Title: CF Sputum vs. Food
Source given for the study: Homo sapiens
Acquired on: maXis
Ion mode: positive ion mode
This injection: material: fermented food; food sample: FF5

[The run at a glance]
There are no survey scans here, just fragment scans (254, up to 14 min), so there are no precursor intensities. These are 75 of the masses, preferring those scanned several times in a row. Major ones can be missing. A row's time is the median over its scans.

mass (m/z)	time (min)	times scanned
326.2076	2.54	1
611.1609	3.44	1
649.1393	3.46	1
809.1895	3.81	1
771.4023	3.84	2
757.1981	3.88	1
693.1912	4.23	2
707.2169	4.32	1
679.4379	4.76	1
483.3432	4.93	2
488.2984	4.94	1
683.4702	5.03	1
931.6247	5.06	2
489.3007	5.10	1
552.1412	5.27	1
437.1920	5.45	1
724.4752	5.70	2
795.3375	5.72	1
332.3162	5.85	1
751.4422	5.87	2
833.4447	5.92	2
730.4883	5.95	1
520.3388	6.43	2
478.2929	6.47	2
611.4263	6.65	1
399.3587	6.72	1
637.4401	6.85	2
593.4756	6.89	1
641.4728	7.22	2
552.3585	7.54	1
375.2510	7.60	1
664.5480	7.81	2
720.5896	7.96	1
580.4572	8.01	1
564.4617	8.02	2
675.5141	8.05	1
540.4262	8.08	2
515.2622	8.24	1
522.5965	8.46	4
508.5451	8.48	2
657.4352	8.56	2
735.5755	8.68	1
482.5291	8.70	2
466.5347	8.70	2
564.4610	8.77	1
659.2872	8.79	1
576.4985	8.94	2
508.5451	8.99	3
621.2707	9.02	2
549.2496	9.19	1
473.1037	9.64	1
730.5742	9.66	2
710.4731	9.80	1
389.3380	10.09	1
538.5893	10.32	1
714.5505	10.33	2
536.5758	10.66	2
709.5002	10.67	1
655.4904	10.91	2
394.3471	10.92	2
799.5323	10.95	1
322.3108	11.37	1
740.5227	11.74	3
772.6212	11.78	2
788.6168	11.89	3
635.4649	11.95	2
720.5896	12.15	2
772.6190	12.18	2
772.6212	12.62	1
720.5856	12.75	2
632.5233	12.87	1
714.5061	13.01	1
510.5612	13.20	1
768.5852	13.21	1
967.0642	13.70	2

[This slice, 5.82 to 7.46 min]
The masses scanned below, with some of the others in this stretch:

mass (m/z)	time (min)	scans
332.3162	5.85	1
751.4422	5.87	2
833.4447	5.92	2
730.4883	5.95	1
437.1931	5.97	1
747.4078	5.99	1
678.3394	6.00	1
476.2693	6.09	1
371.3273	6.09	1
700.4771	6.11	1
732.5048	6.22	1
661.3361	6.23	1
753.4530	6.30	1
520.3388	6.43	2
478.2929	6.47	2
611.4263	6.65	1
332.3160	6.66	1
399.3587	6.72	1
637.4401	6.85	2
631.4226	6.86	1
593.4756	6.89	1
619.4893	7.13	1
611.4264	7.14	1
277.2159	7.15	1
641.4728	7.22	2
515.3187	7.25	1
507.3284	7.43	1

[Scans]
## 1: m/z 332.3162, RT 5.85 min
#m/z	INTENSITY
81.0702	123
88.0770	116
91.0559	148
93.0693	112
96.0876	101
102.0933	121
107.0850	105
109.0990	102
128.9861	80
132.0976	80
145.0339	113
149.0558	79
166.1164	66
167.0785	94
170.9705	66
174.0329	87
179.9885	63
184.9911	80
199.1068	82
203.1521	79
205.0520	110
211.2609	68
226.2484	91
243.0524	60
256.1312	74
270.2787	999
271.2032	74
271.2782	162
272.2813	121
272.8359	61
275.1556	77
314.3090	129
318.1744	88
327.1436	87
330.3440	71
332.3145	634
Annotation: Ion formula C19H42NO3+; adduct and structure open.
Peak formulas, by exact mass:
  332.3145 precursor
  270.2787 C17H36NO+ (loss of C2H6O2)
  107.0850 C8H11+
  93.0693 C7H9+
  81.0702 C6H9+

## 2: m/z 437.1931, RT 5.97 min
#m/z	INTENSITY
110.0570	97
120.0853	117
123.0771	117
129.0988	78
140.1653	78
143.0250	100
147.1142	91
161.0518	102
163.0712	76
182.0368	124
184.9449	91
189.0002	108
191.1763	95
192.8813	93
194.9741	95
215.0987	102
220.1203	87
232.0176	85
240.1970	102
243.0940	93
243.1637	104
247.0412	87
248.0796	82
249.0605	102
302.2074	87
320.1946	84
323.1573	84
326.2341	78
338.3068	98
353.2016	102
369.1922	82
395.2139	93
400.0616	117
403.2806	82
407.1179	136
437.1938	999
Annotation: Tentative composition C24H30NaO6+. A better scan would help confirm this.

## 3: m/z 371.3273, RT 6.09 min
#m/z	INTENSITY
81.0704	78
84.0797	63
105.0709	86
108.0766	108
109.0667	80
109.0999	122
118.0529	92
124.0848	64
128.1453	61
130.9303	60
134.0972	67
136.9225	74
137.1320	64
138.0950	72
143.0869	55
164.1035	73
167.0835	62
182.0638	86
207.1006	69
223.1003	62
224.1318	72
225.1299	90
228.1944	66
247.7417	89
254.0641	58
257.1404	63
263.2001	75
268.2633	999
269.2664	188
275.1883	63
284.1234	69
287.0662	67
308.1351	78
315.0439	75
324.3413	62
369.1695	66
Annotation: Tentative composition C21H43N2O3+.
Peak formulas, by exact mass:
  268.2633 C17H34NO+ (loss of C4H9NO2)
  137.1320 C10H17+
  134.0972 C9H12N+
  105.0709 C8H9+
  81.0704 C6H9+

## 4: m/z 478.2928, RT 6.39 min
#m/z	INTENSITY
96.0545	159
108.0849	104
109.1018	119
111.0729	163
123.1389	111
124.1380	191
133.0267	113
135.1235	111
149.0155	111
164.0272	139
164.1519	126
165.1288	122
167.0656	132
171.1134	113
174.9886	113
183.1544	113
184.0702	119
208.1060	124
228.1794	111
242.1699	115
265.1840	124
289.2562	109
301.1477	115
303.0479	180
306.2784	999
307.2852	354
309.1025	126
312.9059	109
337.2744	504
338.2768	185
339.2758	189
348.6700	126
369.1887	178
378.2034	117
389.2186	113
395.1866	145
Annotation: Ion formula C23H45NO7P+; adduct and structure open.

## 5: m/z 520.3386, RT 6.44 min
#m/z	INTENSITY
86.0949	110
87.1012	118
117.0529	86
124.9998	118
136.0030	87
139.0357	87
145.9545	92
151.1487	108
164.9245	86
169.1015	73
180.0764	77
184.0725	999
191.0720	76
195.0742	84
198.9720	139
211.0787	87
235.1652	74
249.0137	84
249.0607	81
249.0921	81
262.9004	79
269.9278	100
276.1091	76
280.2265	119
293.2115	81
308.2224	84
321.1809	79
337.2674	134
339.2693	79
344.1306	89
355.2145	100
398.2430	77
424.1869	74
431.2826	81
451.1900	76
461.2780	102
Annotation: C26H51NO7P+; most likely C26H50NO7P as [M+H]+. No structure assigned. Class: Glycerophospholipids.
Peak formulas, by exact mass:
  339.2693 C24H35O+
  308.2224 C18H30NO3+
  293.2115 C18H29O3+
  280.2265 C17H30NO2+
  169.1015 C13H13+
  151.1487 C11H19+
  124.9998 C2H6O4P+

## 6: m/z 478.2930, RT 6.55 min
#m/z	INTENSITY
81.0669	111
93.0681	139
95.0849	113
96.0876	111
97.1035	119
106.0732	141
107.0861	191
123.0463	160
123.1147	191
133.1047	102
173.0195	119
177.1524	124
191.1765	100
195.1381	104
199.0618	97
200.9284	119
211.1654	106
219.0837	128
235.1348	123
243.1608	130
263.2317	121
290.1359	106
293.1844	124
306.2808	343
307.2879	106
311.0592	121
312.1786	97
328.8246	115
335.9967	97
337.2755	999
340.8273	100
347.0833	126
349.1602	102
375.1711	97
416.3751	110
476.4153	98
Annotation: LPE 18:2, C23H44NO7P, [M+H]+; lysophosphatidylethanolamine by its class-specific fragments. The chain is known only by its carbons and double bonds.
Peak formulas, by exact mass:
  337.2755 C21H37O3+ (loss of C2H8NO4P)
  306.2808 C20H36NO+ (loss of C3H9O6P)
  290.1359 C9H25NO7P+ (loss of C14H20)
  235.1348 C17H17N+•
  195.1381 C12H19O2+
  177.1524 C12H19N+•
  107.0861 C8H11+
  95.0849 C7H11+

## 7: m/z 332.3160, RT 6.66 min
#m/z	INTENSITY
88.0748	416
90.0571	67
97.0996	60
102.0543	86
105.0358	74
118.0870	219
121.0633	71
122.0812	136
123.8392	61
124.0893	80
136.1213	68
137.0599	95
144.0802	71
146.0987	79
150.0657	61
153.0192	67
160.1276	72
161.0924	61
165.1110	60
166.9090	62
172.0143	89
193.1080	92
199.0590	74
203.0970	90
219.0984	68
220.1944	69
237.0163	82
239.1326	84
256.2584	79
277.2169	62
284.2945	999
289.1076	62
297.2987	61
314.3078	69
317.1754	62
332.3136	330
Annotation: Tentative composition C19H42NO3+.
Peak formulas, by exact mass:
  332.3136 precursor
  284.2945 C18H38NO+ (loss of CH4O2)
  122.0812 C4H12NO3+
  118.0870 C5H12NO2+
  102.0543 C4H8NO2+

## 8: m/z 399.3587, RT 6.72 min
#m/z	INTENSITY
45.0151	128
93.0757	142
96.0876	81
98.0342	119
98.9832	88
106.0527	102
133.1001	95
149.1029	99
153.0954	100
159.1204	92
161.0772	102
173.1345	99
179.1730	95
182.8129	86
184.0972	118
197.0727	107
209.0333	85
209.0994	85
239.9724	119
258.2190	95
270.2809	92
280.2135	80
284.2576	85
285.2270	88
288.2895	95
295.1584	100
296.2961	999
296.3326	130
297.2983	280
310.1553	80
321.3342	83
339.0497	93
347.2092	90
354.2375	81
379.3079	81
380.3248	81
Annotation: C23H47N2O3+; most likely C23H46N2O3 as [M+H]+. No structure assigned.
Peak formulas, by exact mass:
  296.3326 C20H42N+ (loss of C3H5NO3)
  296.2961 C19H38NO+ (loss of C4H9NO2)
  288.2895 C17H38NO2+ (loss of C6H9NO)
  284.2576 C17H34NO2+ (loss of C6H13NO)
  270.2809 C17H36NO+ (loss of C6H11NO2)
  184.0972 C9H14NO3+
  106.0527 C6H6N2+•
Structure candidates for C23H46N2O3 [M+H]+, most likely first:
  pendecamaine, CCCCCCCCCCCCCCCC(=O)NCCC[N+](C)(C)CC(=O)[O-]: 0.50
  not listed: 0.50

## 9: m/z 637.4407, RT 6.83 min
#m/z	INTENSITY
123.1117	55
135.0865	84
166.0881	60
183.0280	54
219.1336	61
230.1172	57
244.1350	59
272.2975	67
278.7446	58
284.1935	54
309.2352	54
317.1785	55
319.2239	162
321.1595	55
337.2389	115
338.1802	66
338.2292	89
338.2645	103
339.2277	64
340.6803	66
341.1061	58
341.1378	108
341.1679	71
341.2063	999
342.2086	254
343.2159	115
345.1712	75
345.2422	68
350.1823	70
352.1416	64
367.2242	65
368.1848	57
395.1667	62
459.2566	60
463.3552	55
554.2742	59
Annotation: Formula candidates: C33H62N2NaO8+ 0.13.

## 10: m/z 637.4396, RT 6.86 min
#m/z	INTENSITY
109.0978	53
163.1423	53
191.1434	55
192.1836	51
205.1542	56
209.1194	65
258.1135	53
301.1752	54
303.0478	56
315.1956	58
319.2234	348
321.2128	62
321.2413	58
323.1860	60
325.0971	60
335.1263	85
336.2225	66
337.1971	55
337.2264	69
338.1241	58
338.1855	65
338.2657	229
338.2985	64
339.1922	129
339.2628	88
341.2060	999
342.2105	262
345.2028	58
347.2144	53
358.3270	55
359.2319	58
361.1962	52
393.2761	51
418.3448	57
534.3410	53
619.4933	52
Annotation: Formula candidates: C33H62N2NaO8+ 0.14.

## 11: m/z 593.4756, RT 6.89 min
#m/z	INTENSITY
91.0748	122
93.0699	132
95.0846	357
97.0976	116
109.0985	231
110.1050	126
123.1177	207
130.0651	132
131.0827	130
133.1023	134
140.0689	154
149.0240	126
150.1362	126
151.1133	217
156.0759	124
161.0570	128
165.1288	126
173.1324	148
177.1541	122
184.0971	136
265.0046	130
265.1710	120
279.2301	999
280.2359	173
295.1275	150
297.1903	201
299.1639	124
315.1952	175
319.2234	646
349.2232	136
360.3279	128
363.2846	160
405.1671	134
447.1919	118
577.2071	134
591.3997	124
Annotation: Fragments with one fitting formula: 173.1324 C13H17+, 130.0651 C9H8N+, 123.1177 C9H15+, 93.0699 C7H9+, 91.0748 C4H11O2+.

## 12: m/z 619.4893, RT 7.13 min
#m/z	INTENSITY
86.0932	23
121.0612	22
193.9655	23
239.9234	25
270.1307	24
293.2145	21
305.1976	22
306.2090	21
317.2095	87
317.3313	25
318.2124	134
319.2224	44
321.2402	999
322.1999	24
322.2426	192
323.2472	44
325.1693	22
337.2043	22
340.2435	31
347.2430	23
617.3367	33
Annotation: Ion formula C36H68NaO6+; adduct and structure open.
Peak formulas, by exact mass:
  321.2402 C18H34NaO3+
  317.2095 C18H30NaO3+

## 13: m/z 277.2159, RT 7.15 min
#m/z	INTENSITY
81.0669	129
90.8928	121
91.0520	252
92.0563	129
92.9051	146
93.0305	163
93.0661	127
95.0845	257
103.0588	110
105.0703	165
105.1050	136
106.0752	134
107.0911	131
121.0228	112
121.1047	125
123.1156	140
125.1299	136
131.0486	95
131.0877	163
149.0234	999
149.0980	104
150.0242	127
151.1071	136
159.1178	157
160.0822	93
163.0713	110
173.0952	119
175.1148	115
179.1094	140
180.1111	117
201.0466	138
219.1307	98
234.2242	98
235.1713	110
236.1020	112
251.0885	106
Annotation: Tentative composition C18H29O2+. Much of the strong signal is not assigned to this ion.

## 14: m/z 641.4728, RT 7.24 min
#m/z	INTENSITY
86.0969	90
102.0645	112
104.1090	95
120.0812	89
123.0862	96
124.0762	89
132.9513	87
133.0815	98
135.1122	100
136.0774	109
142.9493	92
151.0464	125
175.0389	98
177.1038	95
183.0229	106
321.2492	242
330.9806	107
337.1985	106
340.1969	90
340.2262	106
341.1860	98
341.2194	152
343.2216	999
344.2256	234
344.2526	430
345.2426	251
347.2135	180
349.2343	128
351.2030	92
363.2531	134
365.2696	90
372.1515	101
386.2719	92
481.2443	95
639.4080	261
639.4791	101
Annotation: Fragments with one fitting formula: 135.1122 C5H15N2O2+, 124.0762 C7H10NO+, 120.0812 C8H10N+, 86.0969 C5H12N+.

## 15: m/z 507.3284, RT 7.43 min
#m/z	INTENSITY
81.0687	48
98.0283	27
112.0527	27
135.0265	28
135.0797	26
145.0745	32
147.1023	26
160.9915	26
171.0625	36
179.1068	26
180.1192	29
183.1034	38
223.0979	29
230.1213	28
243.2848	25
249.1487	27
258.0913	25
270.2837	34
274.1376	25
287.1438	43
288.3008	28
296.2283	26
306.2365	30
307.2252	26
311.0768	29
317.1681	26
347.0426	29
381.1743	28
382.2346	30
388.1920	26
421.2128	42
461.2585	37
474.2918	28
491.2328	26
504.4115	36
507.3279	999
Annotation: Tentative composition C27H48NaO7+. This ion alone may not settle the call.

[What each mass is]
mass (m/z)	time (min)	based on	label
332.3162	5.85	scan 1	C19H42NO3+
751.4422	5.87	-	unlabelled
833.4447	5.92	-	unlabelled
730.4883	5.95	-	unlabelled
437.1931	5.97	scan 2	tentatively C24H30NaO6+
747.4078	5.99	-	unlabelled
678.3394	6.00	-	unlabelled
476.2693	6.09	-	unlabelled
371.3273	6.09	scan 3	tentatively C21H43N2O3+
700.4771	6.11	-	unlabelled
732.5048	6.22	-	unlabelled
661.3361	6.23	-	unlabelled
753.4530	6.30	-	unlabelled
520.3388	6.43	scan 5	probably C26H50NO7P [M+H]+
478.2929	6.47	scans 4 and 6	LPE 18:2, C23H44NO7P [M+H]+
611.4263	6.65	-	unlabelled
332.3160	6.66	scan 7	tentatively C19H42NO3+
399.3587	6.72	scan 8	probably C23H46N2O3 [M+H]+
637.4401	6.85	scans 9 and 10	unlabelled
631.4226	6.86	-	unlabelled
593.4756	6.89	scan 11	unlabelled
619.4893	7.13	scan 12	C36H68NaO6+
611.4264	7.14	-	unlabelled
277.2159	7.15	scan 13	tentatively C18H29O2+ (the spectrum may be mixed)
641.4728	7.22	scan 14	unlabelled
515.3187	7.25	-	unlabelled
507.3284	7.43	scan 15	tentatively C27H48NaO7+